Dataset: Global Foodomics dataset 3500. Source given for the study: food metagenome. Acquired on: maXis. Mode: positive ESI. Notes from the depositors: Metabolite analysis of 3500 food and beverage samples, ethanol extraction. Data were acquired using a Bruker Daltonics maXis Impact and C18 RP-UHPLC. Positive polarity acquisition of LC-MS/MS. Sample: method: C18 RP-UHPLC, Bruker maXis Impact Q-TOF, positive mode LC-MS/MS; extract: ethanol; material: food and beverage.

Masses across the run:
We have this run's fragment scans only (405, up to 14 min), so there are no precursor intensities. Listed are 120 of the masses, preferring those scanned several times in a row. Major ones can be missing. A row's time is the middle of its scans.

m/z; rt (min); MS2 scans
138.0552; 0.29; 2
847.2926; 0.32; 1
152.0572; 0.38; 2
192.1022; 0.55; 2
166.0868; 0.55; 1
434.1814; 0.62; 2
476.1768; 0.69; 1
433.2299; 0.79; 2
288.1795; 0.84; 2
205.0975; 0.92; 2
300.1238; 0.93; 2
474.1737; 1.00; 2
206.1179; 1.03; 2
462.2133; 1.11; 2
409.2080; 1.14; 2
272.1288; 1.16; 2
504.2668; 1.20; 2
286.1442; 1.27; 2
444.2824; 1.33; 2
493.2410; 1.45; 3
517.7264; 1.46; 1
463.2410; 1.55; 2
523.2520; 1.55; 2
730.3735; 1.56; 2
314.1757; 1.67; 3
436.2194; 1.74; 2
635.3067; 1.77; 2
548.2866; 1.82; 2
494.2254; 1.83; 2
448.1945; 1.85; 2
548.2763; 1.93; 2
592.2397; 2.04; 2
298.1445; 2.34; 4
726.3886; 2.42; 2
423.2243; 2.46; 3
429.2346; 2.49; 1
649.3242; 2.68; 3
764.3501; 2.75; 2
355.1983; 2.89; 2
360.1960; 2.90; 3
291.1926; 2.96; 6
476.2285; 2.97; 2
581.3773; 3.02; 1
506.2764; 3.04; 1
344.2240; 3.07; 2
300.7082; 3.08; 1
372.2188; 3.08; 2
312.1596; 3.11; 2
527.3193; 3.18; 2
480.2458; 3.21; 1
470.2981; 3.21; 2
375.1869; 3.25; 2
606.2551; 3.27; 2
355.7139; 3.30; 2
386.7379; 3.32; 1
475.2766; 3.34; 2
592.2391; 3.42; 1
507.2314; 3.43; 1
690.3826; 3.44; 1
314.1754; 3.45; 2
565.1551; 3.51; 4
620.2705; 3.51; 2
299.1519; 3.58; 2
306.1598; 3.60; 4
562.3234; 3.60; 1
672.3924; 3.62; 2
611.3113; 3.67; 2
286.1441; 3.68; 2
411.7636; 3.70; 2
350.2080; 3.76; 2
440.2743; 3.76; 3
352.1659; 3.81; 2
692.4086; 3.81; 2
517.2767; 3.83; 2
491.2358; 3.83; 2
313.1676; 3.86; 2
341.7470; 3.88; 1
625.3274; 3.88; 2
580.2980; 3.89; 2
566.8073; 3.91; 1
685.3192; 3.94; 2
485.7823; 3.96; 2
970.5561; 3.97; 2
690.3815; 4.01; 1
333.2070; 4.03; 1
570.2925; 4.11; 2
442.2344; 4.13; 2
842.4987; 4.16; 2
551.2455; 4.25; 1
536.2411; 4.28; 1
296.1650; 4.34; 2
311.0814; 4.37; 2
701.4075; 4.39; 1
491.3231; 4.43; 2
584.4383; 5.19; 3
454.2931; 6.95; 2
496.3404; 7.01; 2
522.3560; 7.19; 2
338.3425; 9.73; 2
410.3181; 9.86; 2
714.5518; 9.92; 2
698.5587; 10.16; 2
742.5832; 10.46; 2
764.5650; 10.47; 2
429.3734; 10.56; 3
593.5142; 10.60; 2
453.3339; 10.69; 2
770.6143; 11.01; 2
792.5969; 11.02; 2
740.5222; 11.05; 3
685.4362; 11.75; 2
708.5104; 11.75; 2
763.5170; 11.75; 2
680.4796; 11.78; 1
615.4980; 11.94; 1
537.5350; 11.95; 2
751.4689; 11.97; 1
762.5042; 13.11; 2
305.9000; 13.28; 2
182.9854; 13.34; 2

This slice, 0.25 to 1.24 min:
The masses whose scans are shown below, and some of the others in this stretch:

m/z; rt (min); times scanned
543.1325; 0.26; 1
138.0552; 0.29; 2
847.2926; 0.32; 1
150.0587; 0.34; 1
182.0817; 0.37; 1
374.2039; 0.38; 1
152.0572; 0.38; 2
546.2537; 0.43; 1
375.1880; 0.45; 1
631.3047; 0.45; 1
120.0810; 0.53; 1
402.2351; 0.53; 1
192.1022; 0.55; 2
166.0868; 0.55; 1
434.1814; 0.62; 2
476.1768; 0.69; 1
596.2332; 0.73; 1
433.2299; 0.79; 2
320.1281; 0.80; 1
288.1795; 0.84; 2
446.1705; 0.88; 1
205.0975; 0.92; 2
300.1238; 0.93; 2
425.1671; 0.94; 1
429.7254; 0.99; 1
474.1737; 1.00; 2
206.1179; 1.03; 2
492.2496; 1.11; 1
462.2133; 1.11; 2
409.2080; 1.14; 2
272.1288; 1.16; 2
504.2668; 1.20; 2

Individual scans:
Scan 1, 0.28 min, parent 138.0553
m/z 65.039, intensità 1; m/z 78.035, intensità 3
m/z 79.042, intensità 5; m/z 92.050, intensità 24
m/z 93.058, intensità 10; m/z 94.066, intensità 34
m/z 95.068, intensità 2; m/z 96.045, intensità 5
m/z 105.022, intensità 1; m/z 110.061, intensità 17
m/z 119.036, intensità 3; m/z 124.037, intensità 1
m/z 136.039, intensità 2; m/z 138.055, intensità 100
The ion is C7H8NO2+. Likely class: Pyridines and derivatives.
Peak assignments:
  79.042: C5H5N+•
  92.050: C6H6N+
  93.058: C6H7N+•
  94.066: C6H8N+
  96.045: C5H6NO+
  110.061: C6H8NO+
  138.055: precursor

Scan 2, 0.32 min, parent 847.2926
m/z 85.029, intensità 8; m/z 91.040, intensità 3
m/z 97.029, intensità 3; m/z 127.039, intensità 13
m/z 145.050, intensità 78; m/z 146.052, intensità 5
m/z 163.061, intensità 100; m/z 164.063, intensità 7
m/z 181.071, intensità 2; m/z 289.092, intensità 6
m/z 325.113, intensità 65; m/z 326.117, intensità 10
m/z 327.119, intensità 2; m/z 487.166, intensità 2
Low-mass fragments fit 127.039 C6H7O3+, 85.029 C4H5O2+.

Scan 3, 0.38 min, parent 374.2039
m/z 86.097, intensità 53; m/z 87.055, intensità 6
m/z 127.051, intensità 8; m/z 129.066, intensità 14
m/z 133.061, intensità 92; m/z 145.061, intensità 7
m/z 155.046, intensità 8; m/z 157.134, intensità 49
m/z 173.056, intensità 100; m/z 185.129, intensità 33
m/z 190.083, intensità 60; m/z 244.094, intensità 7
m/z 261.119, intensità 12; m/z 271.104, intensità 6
C15H28N5O6+; most likely C15H27N5O6 as [M+H]+. No structure assigned. Likely class: Polypeptides.
Peak assignments:
  86.097: C5H12N+
  87.055: C3H7N2O+
  127.051: C5H7N2O2+
  129.066: C5H9N2O2+
  133.061: C4H9N2O3+
  145.061: C5H9N2O3+
  155.046: C6H7N2O3+
  157.134: C8H17N2O+
  173.056: C6H9N2O4+
  185.129: C9H17N2O2+
  190.083: C6H12N3O4+
  244.094: C9H14N3O5+
  271.104: C10H15N4O5+
Structure candidates for C15H27N5O6 [M+H]+, most likely first:
  8% CC(C)CC(N)C(=O)NC(C)C(=O)NCC(=O)NC(CC(N)=O)C(=O)O (in silico)
  7% CCC(C)C(N)C(=O)NC(C)C(=O)NCC(=O)NC(CC(N)=O)C(=O)O (in silico)
  85% something else

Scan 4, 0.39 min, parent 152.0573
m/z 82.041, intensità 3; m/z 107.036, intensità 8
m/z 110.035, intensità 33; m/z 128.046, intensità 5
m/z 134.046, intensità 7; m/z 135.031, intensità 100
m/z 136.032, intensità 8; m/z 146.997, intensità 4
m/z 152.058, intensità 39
The ion is C5H6N5O+. Likely class: Imidazopyrimidines.
Peak assignments:
  107.036: C4H3N4+
  110.035: C4H4N3O+
  135.031: C5H3N4O+
  152.058: precursor

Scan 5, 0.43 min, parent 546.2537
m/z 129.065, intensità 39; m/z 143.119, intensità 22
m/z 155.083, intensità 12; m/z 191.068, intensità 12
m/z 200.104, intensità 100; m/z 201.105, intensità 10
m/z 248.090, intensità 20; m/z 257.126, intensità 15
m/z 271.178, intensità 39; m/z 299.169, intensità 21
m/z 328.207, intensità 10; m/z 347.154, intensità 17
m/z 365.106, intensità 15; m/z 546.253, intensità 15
C24H37N5NaO8+; most likely C24H37N5O8 as [M+Na]+. No structure assigned. This ion alone may not settle the call.
Peak assignments:
  143.119: C7H15N2O+
  191.068: C9H12NaO3+
  200.104: C8H14N3O3+
  248.090: C11H15NNaO4+
  299.169: C11H24N4NaO4+
  347.154: C11H24N4NaO7+
  365.106: C13H18N4NaO7+
  546.253: precursor

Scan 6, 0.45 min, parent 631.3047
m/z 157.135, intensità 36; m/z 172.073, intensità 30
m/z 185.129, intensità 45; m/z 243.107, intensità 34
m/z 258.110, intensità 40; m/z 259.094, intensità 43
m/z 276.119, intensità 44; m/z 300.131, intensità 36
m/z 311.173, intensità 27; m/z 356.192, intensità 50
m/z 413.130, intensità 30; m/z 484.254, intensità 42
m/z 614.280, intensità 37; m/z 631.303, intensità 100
Mass differences fit NH3 to 614.280. Formula candidates: C24H47N4O15+, score 0.69. If C24H47N4O15+: fragment formulas: 614.280 C24H44N3O15+, 413.130 C15H25O13+, 356.192 C14H30NO9+, 311.173 C14H23N4O4+, 300.131 C10H22NO9+, 276.119 C10H18N3O6+, 259.094 C10H15N2O6+, 258.110 C10H16N3O5+, 243.107 C8H19O8+, 185.129 C9H17N2O2+, 157.135 C8H17N2O+.

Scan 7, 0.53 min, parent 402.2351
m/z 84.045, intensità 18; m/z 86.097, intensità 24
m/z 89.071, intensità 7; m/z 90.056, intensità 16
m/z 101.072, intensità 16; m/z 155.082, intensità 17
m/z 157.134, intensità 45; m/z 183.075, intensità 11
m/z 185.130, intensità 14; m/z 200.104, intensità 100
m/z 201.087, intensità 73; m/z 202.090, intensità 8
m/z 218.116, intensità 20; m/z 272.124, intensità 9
C17H32N5O6+; most likely C17H31N5O6 as [M+H]+. No structure assigned. Likely class: Polypeptides.
Peak assignments:
  84.045: C4H6NO+
  86.097: C5H12N+
  89.071: C3H9N2O+
  90.056: C3H8NO2+
  101.072: C4H9N2O+
  155.082: C7H11N2O2+
  157.134: C8H17N2O+
  185.130: C9H17N2O2+
  200.104: C8H14N3O3+
  201.087: C8H13N2O4+
  272.124: C11H18N3O5+

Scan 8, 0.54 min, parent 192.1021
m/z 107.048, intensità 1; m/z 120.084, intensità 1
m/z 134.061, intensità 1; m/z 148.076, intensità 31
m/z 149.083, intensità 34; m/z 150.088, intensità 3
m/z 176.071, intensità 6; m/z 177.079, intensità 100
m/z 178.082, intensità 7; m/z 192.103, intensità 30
The ion is C11H14NO2+.
Peak assignments:
  148.076: C9H10NO+
  149.083: C9H11NO+•
  176.071: C10H10NO2+
  177.079: C10H11NO2+•
  192.103: precursor

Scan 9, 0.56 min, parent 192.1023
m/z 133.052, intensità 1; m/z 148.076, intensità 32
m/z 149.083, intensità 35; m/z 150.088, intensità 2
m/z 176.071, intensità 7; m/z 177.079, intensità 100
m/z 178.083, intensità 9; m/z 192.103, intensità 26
The ion is C11H14NO2+.
Peak assignments:
  148.076: C9H10NO+
  149.083: C9H11NO+•
  176.071: C10H10NO2+
  177.079: C10H11NO2+•
  192.103: precursor

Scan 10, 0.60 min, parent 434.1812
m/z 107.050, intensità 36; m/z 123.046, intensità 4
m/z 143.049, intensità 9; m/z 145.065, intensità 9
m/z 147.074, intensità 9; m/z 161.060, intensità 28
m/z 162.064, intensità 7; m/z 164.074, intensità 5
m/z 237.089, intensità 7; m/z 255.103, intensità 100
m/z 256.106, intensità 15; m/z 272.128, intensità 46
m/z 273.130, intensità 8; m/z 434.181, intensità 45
[M+H]+ of C22H27NO8; a weak lead is OCC1OC(Oc2ccc(CC3NCCc4cc(O)c(O)cc43)cc2)C(O)C(O)C1O or something close to it. Likely class: Isoquinolines and derivatives.
Peak assignments:
  107.050: C7H7O+
  143.049: C10H7O+
  145.065: C10H9O+
  161.060: C10H9O2+
  255.103: C16H15O3+
  272.128: C16H18NO3+
  434.181: precursor

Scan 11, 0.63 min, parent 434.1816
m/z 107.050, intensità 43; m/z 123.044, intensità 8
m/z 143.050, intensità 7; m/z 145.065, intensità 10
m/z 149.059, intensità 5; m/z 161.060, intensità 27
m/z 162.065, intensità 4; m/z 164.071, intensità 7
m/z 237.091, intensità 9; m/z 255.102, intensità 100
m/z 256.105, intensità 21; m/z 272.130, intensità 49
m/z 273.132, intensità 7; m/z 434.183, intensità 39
The ion is C22H28NO8+. Likely class: Isoquinolines and derivatives.
Peak assignments:
  107.050: C7H7O+
  123.044: C7H7O2+
  143.050: C10H7O+
  145.065: C10H9O+
  161.060: C10H9O2+
  164.071: C9H10NO2+
  237.091: C16H13O2+
  255.102: C16H15O3+
  272.130: C16H18NO3+
  434.183: precursor

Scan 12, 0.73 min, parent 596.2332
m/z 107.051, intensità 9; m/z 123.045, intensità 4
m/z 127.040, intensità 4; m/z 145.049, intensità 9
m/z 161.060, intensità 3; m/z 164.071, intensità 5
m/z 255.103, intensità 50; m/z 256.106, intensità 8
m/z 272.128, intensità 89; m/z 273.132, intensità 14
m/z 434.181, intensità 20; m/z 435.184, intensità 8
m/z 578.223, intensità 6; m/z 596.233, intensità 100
Best ion formula, uncertain: C28H38NO13+.
Peak assignments:
  123.045: C7H7O2+
  127.040: C6H7O3+
  164.071: C9H10NO2+
  255.103: C16H15O3+
  272.128: C16H18NO3+
  434.181: C22H28NO8+
  578.223: C28H36NO12+
  596.233: precursor

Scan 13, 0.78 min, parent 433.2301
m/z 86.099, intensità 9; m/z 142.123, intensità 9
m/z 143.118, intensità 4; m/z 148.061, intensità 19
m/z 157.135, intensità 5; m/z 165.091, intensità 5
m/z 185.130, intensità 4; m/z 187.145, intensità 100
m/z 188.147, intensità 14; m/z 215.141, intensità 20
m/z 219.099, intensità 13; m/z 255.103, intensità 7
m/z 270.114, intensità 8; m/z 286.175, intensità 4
C18H33N4O8+; most likely C18H32N4O8 as [M+H]+. No structure assigned. Likely class: Polypeptides.
Peak assignments:
  142.123: C8H16NO+
  143.118: C7H15N2O+
  148.061: C5H10NO4+
  165.091: C10H13O2+
  185.130: C9H17N2O2+
  187.145: C9H19N2O2+
  219.099: C8H15N2O5+
  255.103: C16H15O3+
  270.114: C16H16NO3+
Structure candidates for C18H32N4O8 [M+H]+, most likely first:
  8% CC(C)CC(NC(=O)C(N)C(C)O)C(=O)NC(C)C(=O)NC(CCC(=O)O)C(=O)O (in silico)
  6% CCC(C)C(NC(=O)C(N)C(C)O)C(=O)NC(C)C(=O)NC(CCC(=O)O)C(=O)O (in silico)
  86% something else

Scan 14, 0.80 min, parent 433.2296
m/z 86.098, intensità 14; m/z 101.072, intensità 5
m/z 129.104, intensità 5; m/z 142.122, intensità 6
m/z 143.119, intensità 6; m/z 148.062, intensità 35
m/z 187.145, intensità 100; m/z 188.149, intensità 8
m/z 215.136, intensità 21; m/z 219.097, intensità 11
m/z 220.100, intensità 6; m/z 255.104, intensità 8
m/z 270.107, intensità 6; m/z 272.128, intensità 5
C18H33N4O8+; most likely C18H32N4O8 as [M+H]+. No structure assigned. Likely class: Polypeptides.
Peak assignments:
  86.098: C5H12N+
  101.072: C4H9N2O+
  142.122: C8H16NO+
  148.062: C5H10NO4+
  187.145: C9H19N2O2+
  219.097: C8H15N2O5+
  272.128: C16H18NO3+
Structure candidates for C18H32N4O8 [M+H]+, most likely first:
  8% CC(C)CC(NC(=O)C(N)C(C)O)C(=O)NC(C)C(=O)NC(CCC(=O)O)C(=O)O (in silico)
  6% CCC(C)C(NC(=O)C(N)C(C)O)C(=O)NC(C)C(=O)NC(CCC(=O)O)C(=O)O (in silico)
  86% something else

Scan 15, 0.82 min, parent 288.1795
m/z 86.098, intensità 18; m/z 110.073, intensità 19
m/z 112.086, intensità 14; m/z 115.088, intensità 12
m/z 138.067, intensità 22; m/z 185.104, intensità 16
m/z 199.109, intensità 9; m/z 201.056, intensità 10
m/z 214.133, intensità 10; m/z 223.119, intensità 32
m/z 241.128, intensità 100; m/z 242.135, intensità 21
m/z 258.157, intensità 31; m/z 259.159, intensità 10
Low-mass fragments fit 115.088 C5H11N2O+.

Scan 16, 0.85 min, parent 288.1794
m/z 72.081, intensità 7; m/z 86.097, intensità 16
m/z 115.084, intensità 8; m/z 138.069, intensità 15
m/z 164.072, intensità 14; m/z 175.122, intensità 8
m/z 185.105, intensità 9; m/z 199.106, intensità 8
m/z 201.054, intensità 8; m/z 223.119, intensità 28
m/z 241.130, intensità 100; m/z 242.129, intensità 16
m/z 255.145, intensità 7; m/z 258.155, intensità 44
Low-mass fragments fit 86.097 C5H12N+, 72.081 C4H10N+.

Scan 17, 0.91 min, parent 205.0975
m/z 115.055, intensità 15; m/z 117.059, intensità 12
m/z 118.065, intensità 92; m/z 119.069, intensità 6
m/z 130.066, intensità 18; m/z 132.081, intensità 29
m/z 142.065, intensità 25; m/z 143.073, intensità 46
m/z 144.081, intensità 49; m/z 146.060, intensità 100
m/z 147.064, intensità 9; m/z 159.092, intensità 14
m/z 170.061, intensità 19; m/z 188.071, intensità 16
[M+H]+, C11H12N2O2, NC(Cc1c[nH]c2ccccc12)C(=O)O, Tryptophan [level 2]. (Organoheterocyclic compounds / Indoles and derivatives).
Peak assignments:
  115.055: C9H7+
  118.065: C8H8N+ (piece *c1c[nH]c2ccccc12)
  130.066: C9H8N+ indolylmethyl (quinolinium)
  132.081: C9H10N+ (piece *Cc1c[nH]c2ccccc12)
  142.065: C10H8N+
  143.073: C10H9N+•
  144.081: C10H10N+
  146.060: C9H8NO+
  159.092: C10H11N2+ tryptophan immonium
  170.061: C11H8NO+
  188.071: C11H10NO2+

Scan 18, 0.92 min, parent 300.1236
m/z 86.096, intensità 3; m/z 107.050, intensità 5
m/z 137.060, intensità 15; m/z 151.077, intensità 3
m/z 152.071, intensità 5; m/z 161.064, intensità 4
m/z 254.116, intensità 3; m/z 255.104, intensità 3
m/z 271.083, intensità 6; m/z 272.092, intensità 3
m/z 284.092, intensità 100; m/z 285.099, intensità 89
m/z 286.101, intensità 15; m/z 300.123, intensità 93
The ion is C17H18NO4+.
Peak assignments:
  107.050: C7H7O+
  137.060: C8H9O2+
  152.071: C8H10NO2+
  284.092: C16H14NO4+
  300.123: precursor

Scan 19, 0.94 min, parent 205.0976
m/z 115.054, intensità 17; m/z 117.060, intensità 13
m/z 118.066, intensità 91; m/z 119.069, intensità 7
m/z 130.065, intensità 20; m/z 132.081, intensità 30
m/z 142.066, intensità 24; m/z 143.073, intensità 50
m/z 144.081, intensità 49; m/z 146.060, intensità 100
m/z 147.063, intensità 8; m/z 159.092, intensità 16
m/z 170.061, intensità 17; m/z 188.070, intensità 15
Tryptophan, C11H12N2O2, [M+H]+, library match (level 2). SMILES O=C(O)C(N)Cc1c[nH]c2ccccc12. Class: Indoles and derivatives.
Peak assignments:
  115.054: C9H7+
  118.066: C8H8N+ (piece *c1c[nH]c2ccccc12)
  130.065: C9H8N+ indolylmethyl (quinolinium)
  132.081: C9H10N+ (piece *Cc1c[nH]c2ccccc12)
  142.066: C10H8N+
  143.073: C10H9N+•
  144.081: C10H10N+
  146.060: C9H8NO+
  159.092: C10H11N2+ tryptophan immonium
  170.061: C11H8NO+
  188.070: C11H10NO2+

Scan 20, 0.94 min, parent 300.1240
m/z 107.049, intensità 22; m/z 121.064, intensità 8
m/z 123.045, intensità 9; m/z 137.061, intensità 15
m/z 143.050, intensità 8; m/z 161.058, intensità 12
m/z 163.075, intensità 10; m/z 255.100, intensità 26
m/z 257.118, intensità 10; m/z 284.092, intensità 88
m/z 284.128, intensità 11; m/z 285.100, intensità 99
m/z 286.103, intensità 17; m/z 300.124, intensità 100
Best ion formula, uncertain: C17H18NO4+. The call may need more than this one scan.
Peak assignments:
  107.049: C7H7O+
  123.045: C7H7O2+
  137.061: C8H9O2+
  143.050: C10H7O+
  163.075: C10H11O2+
  257.118: C16H17O3+
  284.092: C16H14NO4+
  285.100: C16H15NO4+•
  300.124: precursor

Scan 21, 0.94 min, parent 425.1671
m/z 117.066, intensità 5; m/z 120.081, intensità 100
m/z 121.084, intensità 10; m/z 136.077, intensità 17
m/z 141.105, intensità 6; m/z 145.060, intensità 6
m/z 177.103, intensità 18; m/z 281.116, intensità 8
Best ion formula, uncertain: C18H25N4O8+.
Peak assignments:
  117.066: C4H9N2O2+
  120.081: C8H10N+
  136.077: C8H10NO+
  177.103: C10H13N2O+

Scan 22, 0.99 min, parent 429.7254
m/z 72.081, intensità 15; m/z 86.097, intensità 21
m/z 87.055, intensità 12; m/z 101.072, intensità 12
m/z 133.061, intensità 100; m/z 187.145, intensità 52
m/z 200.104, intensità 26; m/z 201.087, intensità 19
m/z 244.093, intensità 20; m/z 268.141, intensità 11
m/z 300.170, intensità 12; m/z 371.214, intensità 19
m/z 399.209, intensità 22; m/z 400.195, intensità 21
Low-mass fragments fit 101.072 C4H9N2O+, 87.055 C3H7N2O+, 86.097 C5H12N+, 72.081 C4H10N+.

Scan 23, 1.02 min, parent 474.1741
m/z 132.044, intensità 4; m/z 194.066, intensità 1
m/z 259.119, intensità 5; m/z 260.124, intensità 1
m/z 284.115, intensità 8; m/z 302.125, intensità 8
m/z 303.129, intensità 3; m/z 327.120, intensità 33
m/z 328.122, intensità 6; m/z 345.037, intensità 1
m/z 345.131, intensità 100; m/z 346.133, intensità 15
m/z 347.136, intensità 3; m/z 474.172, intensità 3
Likely Folinic acid, Nc1nc(=O)c2c([nH]1)NCC(CNc1ccc(C(=O)NC(CCC(=O)O)C(=O)O)cc1)N2C=O (C20H23N7O7, [M+H]+). Likely class: Carboxylic acids and derivatives.
Peak assignments:
  345.131: C15H17N6O4+
  474.172: precursor
Structure candidates for C20H23N7O7 [M+H]+, most likely first:
  75% Folinic acid, Nc1nc(=O)c2c([nH]1)NCC(CNc1ccc(C(=O)NC(CCC(=O)O)C(=O)O)cc1)N2C=O
  5% CN1C(=O)c2nc(N)nc(=O)n2CC1CNc1ccc(C(=O)NC(CCC(=O)O)C(=O)O)cc1
  3% 10-Formyltetrahydrofolate, Nc1nc2c(c(=O)[nH]1)NC(CN(C=O)c1ccc(C(=O)NC(CCC(=O)O)C(=O)O)cc1)CN2
  17% something else

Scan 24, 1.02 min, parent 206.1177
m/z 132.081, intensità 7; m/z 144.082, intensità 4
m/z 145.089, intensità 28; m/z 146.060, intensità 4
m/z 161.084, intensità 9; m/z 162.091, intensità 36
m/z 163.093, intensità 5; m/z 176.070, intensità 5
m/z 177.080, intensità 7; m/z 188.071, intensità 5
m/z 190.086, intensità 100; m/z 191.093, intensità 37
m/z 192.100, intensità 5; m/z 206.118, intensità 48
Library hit: Dehydrosalsolidine; C12H15NO2; [M+H]+; COc1cc2c(cc1OC)C(C)=NCC2. Belongs to Dihydroisoquinolines.
Peak assignments:
  132.081: C9H10N+
  144.082: C10H10N+
  145.089: C10H11N+•
  162.091: C10H12NO+
  176.070: C10H10NO2+
  190.086: C11H12NO2+
  206.118: precursor

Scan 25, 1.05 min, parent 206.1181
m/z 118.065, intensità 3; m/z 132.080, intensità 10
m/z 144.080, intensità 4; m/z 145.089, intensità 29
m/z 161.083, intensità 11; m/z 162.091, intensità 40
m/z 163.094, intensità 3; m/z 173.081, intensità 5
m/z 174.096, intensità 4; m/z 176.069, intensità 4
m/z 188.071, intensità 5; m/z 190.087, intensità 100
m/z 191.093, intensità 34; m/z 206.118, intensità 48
Best ion formula, uncertain: C12H16NO2+. Possibly formed in the source.
Peak assignments:
  132.080: C9H10N+
  145.089: C10H11N+•
  162.091: C10H12NO+
  190.087: C11H12NO2+
  206.118: precursor

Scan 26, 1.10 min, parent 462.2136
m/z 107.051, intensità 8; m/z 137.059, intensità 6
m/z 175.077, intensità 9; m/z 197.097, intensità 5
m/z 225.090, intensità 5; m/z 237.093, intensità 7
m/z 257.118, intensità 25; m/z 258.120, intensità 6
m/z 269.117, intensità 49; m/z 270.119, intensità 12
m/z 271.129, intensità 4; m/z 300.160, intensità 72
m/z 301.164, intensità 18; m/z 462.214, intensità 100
C24H32NO8+; most likely C24H31NO8 as [M+H]+. No structure assigned. Likely class: Isoquinolines and derivatives.
Peak assignments:
  137.059: C8H9O2+
  175.077: C11H11O2+
  197.097: C14H13O+
  237.093: C16H13O2+
  257.118: C16H17O3+
  269.117: C17H17O3+
  300.160: C18H22NO3+
  462.214: precursor

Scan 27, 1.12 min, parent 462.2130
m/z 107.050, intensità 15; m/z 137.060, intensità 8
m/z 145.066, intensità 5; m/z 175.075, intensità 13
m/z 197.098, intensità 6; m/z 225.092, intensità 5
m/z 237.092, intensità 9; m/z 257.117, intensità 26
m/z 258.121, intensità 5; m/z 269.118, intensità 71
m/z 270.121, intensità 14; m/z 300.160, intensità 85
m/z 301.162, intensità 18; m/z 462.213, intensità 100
C24H32NO8+; most likely C24H31NO8 as [M+H]+. No structure assigned. Likely class: Isoquinolines and derivatives.
Peak assignments:
  107.050: C7H7O+
  137.060: C8H9O2+
  145.066: C10H9O+
  175.075: C11H11O2+
  225.092: C15H13O2+
  237.092: C16H13O2+
  269.118: C17H17O3+
  300.160: C18H22NO3+
  462.213: precursor

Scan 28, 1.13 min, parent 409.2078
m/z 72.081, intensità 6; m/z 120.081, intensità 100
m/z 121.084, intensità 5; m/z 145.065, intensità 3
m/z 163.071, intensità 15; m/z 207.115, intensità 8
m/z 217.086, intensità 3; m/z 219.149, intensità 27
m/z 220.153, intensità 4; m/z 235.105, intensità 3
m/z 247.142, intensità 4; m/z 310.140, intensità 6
Low-mass fragments fit 120.081 C8H10N+, 72.081 C4H10N+.

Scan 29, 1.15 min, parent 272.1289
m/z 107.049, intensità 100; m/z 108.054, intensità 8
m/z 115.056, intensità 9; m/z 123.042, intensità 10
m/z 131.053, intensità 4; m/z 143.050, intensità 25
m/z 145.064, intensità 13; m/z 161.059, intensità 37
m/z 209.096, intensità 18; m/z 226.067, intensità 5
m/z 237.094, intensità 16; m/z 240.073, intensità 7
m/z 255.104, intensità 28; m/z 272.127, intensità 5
Best ion formula, uncertain: C16H18NO3+. This ion alone may not settle the call.
Peak assignments:
  107.049: C7H7O+
  143.050: C10H7O+
  145.064: C10H9O+
  161.059: C10H9O2+
  209.096: C15H13O+
  272.127: precursor

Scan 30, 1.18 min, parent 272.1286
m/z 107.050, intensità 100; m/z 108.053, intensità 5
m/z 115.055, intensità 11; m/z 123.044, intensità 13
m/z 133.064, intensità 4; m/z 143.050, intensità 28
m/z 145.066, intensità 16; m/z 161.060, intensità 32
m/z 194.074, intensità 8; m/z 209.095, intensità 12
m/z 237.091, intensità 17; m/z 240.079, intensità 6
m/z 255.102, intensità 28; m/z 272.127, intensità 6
[M+H]+ of Higenamine (C16H17NO3); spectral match. Oc1ccc(CC2NCCc3cc(O)c(O)cc32)cc1. Compound class: Isoquinolines and derivatives.
Peak assignments:
  107.050: C7H7O+ hydroxybenzyl
  115.055: C9H7+
  123.044: C7H7O2+
  133.064: C9H9O+
  143.050: C10H7O+
  145.066: C10H9O+
  161.060: C10H9O2+
  237.091: C16H13O2+
  255.102: C16H15O3+
  272.127: precursor

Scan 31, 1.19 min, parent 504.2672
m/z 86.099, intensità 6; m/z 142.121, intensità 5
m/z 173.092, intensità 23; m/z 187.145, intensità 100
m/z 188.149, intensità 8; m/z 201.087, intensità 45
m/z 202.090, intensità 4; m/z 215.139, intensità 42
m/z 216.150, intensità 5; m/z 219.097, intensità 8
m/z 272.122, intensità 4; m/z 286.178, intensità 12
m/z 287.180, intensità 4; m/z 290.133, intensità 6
Best ion formula, uncertain: C21H38N5O9+. This ion alone may not settle the call.
Peak assignments:
  173.092: C7H13N2O3+
  187.145: C9H19N2O2+
  201.087: C8H13N2O4+
  215.139: C10H19N2O3+
  216.150: C13H18N3+

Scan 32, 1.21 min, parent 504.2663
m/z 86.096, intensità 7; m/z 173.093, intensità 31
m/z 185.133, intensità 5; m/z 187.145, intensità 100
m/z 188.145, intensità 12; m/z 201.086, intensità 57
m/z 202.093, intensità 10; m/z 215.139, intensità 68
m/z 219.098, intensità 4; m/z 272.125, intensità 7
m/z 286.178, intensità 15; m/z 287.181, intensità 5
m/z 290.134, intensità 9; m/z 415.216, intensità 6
Low-mass fragments fit 173.093 C7H13N2O3+, 86.096 C5H12N+.

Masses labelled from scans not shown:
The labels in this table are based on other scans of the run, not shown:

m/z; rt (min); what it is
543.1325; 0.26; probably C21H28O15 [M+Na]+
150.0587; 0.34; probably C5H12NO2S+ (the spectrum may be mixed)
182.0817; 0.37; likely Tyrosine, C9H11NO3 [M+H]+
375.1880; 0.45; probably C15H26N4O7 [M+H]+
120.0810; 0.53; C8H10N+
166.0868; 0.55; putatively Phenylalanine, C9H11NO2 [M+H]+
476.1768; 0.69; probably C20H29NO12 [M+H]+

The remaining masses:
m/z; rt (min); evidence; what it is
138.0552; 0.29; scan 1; C7H8NO2+
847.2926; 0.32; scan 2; no label
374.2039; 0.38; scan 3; probably C15H27N5O6 [M+H]+
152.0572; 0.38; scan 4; C5H6N5O+
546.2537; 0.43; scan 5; probably C24H37N5O8 [M+Na]+
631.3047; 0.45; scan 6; no label
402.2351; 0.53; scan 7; probably C17H31N5O6 [M+H]+
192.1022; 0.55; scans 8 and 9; C11H14NO2+
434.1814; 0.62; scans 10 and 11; tentatively OCC1OC(Oc2ccc(CC3NCCc4cc(O)c(O)cc43)cc2)C(O)C(O)C1O or an isomer, C22H27NO8 [M+H]+
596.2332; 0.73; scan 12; tentatively C28H38NO13+
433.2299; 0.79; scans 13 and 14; probably C18H32N4O8 [M+H]+
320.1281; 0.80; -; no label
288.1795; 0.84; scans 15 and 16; no label
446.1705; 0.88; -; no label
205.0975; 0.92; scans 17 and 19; putatively Tryptophan, C11H12N2O2 [M+H]+
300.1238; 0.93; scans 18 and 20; C17H18NO4+
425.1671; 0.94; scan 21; tentatively C18H25N4O8+
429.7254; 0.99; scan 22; no label
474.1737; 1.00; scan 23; likely Folinic acid, C20H23N7O7 [M+H]+
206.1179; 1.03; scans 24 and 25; putatively Dehydrosalsolidine, C12H15NO2 [M+H]+
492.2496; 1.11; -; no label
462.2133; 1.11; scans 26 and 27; probably C24H31NO8 [M+H]+
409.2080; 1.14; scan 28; no label
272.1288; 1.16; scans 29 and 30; putatively Higenamine, C16H17NO3 [M+H]+
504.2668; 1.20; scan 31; tentatively C21H38N5O9+